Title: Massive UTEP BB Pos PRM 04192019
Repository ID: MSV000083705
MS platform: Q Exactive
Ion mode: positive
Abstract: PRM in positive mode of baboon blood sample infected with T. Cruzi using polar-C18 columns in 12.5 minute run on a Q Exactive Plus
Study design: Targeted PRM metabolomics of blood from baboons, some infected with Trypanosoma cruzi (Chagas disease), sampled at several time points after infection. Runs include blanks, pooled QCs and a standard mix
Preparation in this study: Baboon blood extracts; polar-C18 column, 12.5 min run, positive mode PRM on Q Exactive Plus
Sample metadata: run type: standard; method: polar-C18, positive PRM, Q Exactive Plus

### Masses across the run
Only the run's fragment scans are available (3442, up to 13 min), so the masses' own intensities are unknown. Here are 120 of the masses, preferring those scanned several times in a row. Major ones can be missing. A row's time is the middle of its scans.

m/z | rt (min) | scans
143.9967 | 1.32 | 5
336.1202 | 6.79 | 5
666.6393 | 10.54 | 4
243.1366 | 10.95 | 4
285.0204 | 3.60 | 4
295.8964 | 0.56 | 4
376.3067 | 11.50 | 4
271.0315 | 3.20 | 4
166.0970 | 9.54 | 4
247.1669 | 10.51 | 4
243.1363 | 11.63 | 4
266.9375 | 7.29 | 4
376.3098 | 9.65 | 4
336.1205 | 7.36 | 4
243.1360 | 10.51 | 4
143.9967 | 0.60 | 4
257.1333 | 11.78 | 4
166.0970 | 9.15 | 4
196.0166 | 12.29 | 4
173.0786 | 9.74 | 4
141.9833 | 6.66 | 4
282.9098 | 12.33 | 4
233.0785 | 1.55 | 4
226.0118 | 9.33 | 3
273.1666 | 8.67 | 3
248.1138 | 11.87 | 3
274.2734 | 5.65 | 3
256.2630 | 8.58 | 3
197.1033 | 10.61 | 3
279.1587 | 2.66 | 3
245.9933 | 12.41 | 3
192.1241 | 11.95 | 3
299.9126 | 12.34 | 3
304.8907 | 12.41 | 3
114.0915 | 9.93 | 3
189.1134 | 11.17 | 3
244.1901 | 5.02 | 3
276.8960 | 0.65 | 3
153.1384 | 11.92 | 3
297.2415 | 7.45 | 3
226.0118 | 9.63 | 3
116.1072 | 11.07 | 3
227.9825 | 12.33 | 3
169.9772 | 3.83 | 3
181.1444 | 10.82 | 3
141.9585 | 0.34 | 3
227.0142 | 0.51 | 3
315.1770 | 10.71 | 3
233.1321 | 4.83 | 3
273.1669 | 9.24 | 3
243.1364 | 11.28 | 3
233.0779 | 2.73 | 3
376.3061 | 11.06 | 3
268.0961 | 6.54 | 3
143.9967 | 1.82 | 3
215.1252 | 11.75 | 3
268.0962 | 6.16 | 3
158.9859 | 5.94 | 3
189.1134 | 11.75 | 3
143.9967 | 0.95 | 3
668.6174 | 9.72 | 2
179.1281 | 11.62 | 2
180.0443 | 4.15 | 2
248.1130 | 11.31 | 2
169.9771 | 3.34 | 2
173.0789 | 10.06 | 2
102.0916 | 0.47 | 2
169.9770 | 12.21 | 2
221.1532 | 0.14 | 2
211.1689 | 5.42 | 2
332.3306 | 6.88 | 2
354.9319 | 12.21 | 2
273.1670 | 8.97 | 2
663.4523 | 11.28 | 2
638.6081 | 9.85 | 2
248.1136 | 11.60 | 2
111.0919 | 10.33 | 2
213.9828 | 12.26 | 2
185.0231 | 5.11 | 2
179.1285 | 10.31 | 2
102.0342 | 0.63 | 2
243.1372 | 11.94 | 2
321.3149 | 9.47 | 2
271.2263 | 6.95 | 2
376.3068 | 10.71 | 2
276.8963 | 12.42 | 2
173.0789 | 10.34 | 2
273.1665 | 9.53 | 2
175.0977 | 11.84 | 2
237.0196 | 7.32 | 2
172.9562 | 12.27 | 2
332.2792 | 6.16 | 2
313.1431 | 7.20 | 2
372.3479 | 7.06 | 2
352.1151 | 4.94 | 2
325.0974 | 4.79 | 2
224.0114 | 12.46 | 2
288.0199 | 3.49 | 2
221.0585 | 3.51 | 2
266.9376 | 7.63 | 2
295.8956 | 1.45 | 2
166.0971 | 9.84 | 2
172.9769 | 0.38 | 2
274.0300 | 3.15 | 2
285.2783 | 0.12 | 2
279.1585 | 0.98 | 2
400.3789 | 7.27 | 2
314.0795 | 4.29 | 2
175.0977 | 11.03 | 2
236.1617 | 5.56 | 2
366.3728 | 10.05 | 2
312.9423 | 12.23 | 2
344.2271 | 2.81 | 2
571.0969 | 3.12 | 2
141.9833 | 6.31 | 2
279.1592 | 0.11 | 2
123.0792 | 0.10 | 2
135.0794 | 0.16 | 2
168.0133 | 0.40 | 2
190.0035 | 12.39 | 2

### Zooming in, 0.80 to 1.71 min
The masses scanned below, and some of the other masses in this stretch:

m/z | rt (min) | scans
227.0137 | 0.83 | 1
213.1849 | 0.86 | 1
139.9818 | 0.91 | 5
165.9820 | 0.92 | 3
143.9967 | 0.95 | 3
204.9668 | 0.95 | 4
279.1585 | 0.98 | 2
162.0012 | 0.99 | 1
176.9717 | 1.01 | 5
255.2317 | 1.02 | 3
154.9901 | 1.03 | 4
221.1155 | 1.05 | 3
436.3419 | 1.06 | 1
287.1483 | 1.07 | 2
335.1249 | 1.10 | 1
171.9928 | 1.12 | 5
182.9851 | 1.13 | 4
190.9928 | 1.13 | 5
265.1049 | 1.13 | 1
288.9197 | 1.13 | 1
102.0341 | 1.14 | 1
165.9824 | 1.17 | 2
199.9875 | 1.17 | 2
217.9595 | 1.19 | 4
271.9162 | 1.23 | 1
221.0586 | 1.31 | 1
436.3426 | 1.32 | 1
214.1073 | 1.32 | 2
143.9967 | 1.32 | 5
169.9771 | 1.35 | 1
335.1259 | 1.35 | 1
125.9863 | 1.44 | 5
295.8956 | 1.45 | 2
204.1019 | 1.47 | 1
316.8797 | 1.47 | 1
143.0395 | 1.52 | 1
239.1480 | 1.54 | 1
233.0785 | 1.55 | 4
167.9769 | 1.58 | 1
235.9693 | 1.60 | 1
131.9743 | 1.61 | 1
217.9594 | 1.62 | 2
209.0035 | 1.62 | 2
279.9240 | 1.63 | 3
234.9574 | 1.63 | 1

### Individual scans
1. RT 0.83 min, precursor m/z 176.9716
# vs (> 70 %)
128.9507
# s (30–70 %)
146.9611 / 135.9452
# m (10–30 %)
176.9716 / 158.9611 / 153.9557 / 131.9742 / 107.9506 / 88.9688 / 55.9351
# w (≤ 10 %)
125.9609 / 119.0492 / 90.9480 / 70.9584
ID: Likely inorganic or metal-containing ion.

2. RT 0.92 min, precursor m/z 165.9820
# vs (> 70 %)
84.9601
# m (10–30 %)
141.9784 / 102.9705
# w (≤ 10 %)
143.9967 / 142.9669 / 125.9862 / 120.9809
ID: Likely inorganic or metal-containing ion.

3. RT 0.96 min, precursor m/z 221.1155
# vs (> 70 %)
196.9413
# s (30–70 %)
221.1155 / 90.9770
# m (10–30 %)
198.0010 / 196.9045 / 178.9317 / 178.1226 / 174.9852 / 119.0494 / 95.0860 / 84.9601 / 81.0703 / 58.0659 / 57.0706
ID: Small ions: 95.0860 C7H11+, 81.0703 C6H9+, 58.0659 C3H8N+, 57.0706 C4H9+.

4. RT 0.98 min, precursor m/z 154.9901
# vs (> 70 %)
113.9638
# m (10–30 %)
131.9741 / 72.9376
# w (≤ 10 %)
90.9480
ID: Likely inorganic or metal-containing ion.

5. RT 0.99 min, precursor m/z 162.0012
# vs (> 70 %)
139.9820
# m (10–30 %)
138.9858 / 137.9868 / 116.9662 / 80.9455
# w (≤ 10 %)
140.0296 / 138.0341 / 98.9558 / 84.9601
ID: Likely inorganic or metal-containing ion.

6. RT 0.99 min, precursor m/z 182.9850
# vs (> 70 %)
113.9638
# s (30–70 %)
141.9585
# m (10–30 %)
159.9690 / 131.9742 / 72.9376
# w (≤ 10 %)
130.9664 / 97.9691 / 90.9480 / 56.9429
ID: Likely inorganic or metal-containing ion.

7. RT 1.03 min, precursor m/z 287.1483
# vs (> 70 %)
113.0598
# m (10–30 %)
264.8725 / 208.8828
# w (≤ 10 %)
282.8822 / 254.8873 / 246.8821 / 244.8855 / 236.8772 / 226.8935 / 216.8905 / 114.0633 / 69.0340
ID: Tentatively C=C(C)C(=O)OCCOCCOCCOC(=O)C(=C)C (C14H22O6, [M+H]+).
Possible structures for C14H22O6 [M+H]+ (probability): C=C(C)C(=O)OCCOCCOCCOC(=O)C(=C)C, p=64% | none of these, p=36%
Fragment ions: 69.0340 = C4H5O+ | 113.0598 = C6H9O2+ loss of C8H14O4

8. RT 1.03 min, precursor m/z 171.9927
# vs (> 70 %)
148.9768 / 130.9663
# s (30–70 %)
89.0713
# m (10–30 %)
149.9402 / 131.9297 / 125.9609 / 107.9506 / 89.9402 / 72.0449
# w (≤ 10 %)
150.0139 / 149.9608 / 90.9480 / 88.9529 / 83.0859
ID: Likely inorganic or metal-containing ion.

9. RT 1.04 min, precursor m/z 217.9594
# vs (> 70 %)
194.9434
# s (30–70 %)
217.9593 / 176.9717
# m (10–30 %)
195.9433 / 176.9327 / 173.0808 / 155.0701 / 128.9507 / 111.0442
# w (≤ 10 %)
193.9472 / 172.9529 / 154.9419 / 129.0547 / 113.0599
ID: Likely inorganic or metal-containing ion.

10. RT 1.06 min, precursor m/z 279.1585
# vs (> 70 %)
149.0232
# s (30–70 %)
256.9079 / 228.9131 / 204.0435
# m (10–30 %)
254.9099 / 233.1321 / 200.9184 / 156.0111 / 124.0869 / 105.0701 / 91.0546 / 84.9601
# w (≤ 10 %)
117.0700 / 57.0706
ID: C16H23O4+; most likely C16H22O4 as [M+H]+. No structure assigned.

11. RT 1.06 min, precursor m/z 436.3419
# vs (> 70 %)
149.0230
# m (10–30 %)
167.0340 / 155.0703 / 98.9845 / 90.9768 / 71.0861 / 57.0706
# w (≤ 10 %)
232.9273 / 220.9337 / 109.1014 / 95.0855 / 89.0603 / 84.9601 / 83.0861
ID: [M+NH4]+ of C26H42O4; a weak lead is Diisononyl phthalate, CC(C)CCCCCCOC(=O)c1ccccc1C(=O)OCCCCCCC(C)C or something close to it. Class: Benzene and substituted derivatives.
Possible structures for C26H42O4 [M+NH4]+ (probability): Diisononyl phthalate, CC(C)CCCCCCOC(=O)c1ccccc1C(=O)OCCCCCCC(C)C, p=39% | Dinonyl phthalate, CCCCCCCCCOC(=O)c1ccccc1C(=O)OCCCCCCCCC, p=9% | Octyl decyl phthalate, CCCCCCCCCCOC(=O)c1ccccc1C(=O)OCCCCCCCC, p=6% | bis(2-ethylheptyl) benzene-1,2-dicarboxylate, CCCCCC(CC)COC(=O)c1ccccc1C(=O)OCC(CC)CCCCC, p=3% | none of these, p=43%
Fragment ions: 57.0706 = C4H9+ | 71.0861 = C5H11+ | 83.0861 = C6H11+ | 95.0855 = C7H11+ | 109.1014 = C8H13+ | 149.0230 = C8H5O3+ | 155.0703 = C8H11O3+ | 167.0340 = C8H7O4+

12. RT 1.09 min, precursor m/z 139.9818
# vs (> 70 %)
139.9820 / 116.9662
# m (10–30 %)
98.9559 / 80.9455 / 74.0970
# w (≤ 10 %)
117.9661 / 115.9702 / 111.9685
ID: Likely inorganic or metal-containing ion. A better scan would help confirm this.

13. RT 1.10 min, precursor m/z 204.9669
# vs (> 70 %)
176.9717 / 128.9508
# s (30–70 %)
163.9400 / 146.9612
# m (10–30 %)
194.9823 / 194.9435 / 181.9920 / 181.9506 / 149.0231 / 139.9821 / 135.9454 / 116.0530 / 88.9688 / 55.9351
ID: Likely inorganic or metal-containing ion.

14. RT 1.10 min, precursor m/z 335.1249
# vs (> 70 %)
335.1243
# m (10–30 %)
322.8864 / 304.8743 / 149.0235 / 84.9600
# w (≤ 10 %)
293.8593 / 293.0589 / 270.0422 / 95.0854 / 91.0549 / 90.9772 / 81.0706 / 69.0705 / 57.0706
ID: Tentative composition C19H20NaO4+.

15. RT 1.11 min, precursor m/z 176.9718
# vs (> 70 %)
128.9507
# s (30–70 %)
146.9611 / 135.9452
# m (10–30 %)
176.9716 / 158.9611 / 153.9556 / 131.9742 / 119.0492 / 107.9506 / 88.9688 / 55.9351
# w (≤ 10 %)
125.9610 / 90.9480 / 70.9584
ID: Likely inorganic or metal-containing ion.

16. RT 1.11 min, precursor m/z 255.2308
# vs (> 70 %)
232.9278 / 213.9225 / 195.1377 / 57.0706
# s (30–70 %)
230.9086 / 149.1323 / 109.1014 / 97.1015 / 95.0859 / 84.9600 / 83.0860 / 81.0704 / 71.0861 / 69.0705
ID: Composition C16H31O2+; not identified further. Class: Fatty Acyls.
Fragment ions: 57.0706 = C4H9+ loss of C12H22O2 | 69.0705 = C5H9+ loss of C11H22O2 | 71.0861 = C5H11+ loss of C11H20O2 | 81.0704 = C6H9+ loss of C10H22O2 | 83.0860 = C6H11+ loss of C10H20O2 | 95.0859 = C7H11+ loss of C9H20O2 | 97.1015 = C7H13+ loss of C9H18O2 | 109.1014 = C8H13+ loss of C8H18O2

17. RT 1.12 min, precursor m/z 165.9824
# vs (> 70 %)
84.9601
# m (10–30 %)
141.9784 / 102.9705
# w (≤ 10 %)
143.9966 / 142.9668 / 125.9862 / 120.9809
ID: Likely inorganic or metal-containing ion.

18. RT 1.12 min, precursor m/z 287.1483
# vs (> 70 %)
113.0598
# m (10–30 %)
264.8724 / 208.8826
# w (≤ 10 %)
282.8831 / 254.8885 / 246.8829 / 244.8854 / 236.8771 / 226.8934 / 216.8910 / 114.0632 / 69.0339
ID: Tentatively C=C(C)C(=O)OCCOCCOCCOC(=O)C(=C)C (C14H22O6, [M+H]+).
Possible structures for C14H22O6 [M+H]+ (probability): C=C(C)C(=O)OCCOCCOCCOC(=O)C(=C)C, p=64% | none of these, p=36%
Fragment ions: 69.0339 = C4H5O+ | 113.0598 = C6H9O2+ loss of C8H14O4

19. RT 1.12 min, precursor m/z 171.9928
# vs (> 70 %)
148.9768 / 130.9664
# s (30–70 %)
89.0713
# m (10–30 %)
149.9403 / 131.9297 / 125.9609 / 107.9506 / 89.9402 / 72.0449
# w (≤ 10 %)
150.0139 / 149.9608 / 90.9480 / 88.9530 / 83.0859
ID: Likely inorganic or metal-containing ion.

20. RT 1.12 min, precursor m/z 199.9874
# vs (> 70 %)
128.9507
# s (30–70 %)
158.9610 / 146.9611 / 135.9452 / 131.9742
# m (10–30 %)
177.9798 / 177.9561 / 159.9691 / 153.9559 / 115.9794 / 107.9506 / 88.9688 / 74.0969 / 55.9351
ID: Likely inorganic or metal-containing ion.

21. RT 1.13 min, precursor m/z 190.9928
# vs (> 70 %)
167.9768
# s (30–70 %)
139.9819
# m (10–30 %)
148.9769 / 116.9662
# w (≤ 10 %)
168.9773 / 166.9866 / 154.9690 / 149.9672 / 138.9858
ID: Likely inorganic or metal-containing ion.

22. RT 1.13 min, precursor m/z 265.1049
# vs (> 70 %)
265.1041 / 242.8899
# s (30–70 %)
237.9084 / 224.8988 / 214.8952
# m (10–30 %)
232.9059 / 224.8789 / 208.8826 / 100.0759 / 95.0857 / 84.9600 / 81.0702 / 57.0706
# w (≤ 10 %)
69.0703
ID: C12H18NaO5+; most likely C12H18O5 as [M+Na]+. No structure assigned. Much of the strong signal is not assigned to this ion.

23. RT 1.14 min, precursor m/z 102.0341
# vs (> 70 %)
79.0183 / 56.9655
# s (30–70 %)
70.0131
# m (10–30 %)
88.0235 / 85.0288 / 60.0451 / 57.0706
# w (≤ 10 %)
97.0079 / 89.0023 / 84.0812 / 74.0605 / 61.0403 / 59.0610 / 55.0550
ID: Unknown.

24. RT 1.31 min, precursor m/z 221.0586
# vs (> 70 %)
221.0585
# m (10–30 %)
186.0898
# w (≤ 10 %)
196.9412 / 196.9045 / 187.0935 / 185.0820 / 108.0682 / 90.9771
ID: C10H10ClN4+; most likely C10H9ClN4 as [M+H]+. No structure assigned.
Possible structures for C10H9ClN4 [M+H]+ (probability): 4-N-(5-chloropyrimidin-2-yl)benzene-1,4-diamine, Nc1ccc(Nc2ncc(Cl)cn2)cc1, p=23% | Nc1ccc(Nc2nccc(Cl)n2)cc1 (in silico), p=12% | 4-N-(6-chloropyridazin-3-yl)benzene-1,4-diamine, Nc1ccc(Nc2ccc(Cl)nn2)cc1, p=3% | none of these, p=62%
Fragment ions: 185.0820 = C10H9N4+ loss of HCl | 186.0898 = C10H10N4+• | 221.0585 = precursor

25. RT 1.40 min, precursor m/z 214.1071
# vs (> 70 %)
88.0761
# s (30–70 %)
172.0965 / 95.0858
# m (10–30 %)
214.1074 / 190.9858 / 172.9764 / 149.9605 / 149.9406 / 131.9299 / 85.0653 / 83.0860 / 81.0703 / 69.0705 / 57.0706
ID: Composition C10H16NO4+; not identified further.
Fragment ions: 57.0706 = C4H9+ loss of C6H7NO4 | 69.0705 = C5H9+ loss of C5H7NO4 | 81.0703 = C6H9+ loss of C4H7NO4 | 83.0860 = C6H11+ loss of C4H5NO4 | 85.0653 = C5H9O+ loss of C5H7NO3 | 95.0858 = C7H11+ loss of C3H5NO4 | 172.0965 = C8H14NO3+ loss of C2H2O | 214.1074 = precursor

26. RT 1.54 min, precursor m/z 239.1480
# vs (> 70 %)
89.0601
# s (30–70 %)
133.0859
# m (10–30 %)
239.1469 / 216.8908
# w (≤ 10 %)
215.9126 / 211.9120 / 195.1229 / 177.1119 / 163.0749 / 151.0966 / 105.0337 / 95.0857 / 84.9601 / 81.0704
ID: Tentative composition C10H23O6+.
Fragment ions: 89.0601 = C4H9O2+ loss of C6H14O4 | 95.0857 = C7H11+ | 105.0337 = C7H5O+ | 133.0859 = C6H13O3+ loss of C4H10O3 | 177.1119 = C8H17O4+ loss of C2H6O2 | 195.1229 = C8H19O5+ loss of C2H4O | 239.1469 = precursor

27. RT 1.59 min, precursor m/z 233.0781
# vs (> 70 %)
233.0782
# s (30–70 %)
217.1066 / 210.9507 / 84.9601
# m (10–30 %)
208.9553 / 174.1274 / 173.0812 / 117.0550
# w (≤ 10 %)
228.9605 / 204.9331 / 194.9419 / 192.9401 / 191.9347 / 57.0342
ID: Tentative composition C11H14NaO4+. The call may need more than this one scan.

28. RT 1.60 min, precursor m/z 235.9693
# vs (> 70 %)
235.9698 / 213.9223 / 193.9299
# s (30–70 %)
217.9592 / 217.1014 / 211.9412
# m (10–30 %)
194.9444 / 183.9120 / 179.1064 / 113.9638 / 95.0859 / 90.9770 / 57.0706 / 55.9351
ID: Precursor loses H2O to 217.9592.

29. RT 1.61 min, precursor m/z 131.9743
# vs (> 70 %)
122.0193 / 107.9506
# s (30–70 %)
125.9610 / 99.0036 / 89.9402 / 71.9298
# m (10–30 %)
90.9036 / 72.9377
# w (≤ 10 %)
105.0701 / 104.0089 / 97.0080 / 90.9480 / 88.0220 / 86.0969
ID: Likely inorganic or metal-containing ion.

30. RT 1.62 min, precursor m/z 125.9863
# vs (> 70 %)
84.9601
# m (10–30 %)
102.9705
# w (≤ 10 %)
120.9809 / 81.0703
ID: Reads as calcium adduct ion (CaC3H4NO2+).

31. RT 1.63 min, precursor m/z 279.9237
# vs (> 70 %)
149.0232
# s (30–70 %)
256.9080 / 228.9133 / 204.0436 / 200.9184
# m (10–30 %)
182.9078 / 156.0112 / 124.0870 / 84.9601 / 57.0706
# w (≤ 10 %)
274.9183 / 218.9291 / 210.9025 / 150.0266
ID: Small ions: 57.0706 C4H9+.

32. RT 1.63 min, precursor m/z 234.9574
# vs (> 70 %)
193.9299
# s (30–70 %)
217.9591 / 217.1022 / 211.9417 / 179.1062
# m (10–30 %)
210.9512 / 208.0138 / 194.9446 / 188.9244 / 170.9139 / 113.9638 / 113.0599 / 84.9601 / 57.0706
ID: Unknown.

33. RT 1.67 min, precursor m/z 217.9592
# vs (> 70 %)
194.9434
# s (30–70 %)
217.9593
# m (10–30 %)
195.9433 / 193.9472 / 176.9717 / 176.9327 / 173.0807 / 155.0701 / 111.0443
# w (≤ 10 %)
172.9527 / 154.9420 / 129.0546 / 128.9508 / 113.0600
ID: Likely inorganic or metal-containing ion.

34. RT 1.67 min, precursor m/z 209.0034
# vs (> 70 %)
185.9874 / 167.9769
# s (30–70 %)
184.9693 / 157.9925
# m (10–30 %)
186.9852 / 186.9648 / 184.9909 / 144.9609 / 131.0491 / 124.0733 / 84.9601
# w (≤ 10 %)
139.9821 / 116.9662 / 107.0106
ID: Likely inorganic or metal-containing ion.

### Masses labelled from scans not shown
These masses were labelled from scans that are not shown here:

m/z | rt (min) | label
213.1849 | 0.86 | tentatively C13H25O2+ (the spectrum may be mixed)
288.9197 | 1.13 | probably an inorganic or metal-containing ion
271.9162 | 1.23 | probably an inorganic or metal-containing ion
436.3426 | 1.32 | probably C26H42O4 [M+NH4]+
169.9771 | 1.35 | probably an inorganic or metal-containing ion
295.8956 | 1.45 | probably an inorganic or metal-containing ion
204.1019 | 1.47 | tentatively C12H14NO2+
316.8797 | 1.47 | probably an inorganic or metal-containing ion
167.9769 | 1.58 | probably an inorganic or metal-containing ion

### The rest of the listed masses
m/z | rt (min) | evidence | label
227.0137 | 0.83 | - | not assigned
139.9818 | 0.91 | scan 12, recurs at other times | probably an inorganic or metal-containing ion (perhaps background, or a peak's tail)
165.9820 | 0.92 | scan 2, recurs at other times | probably an inorganic or metal-containing ion (perhaps background, or a peak's tail)
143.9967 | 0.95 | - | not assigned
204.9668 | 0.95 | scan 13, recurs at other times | probably an inorganic or metal-containing ion (perhaps background, or a peak's tail)
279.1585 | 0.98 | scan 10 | probably C16H22O4 [M+H]+
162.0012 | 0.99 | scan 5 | probably an inorganic or metal-containing ion
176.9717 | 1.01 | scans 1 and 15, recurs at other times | probably an inorganic or metal-containing ion (perhaps background, or a peak's tail)
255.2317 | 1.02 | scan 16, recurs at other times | C16H31O2+ (perhaps background, or a peak's tail)
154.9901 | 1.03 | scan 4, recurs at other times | probably an inorganic or metal-containing ion (perhaps background, or a peak's tail)
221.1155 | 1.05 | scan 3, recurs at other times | not assigned (perhaps background, or a peak's tail)
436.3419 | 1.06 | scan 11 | tentatively Diisononyl phthalate or an isomer, C26H42O4 [M+NH4]+, usually a lab contaminant
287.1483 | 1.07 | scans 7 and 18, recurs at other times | tentatively C=C(C)C(=O)OCCOCCOCCOC(=O)C(=C)C, C14H22O6 [M+H]+, usually a lab contaminant (perhaps background, or a peak's tail)
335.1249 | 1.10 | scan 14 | tentatively C19H20NaO4+
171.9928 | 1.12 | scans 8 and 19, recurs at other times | probably an inorganic or metal-containing ion (perhaps background, or a peak's tail)
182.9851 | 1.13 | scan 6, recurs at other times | probably an inorganic or metal-containing ion (perhaps background, or a peak's tail)
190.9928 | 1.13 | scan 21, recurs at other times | probably an inorganic or metal-containing ion (perhaps background, or a peak's tail)
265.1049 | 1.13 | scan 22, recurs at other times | probably C12H18O5 [M+Na]+ (the spectrum may be mixed) (perhaps background, or a peak's tail)
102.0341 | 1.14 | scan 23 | not assigned
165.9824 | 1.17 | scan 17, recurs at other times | probably an inorganic or metal-containing ion (perhaps background, or a peak's tail)
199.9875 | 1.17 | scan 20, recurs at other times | probably an inorganic or metal-containing ion (perhaps background, or a peak's tail)
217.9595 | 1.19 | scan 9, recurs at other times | probably an inorganic or metal-containing ion (perhaps background, or a peak's tail)
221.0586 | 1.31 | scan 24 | probably C10H9ClN4 [M+H]+
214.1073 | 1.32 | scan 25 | C10H16NO4+
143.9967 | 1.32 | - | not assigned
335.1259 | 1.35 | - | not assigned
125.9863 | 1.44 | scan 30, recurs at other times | probably a calcium adduct ion (perhaps background, or a peak's tail)
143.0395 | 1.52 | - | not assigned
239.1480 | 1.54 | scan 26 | tentatively C10H23O6+
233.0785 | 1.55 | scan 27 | tentatively C11H14NaO4+
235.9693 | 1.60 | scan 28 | not assigned
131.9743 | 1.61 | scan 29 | probably an inorganic or metal-containing ion
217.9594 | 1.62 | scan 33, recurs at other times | probably an inorganic or metal-containing ion (perhaps background, or a peak's tail)
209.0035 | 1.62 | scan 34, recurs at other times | probably an inorganic or metal-containing ion (perhaps background, or a peak's tail)
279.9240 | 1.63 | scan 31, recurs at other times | not assigned (perhaps background, or a peak's tail)
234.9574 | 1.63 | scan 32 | not assigned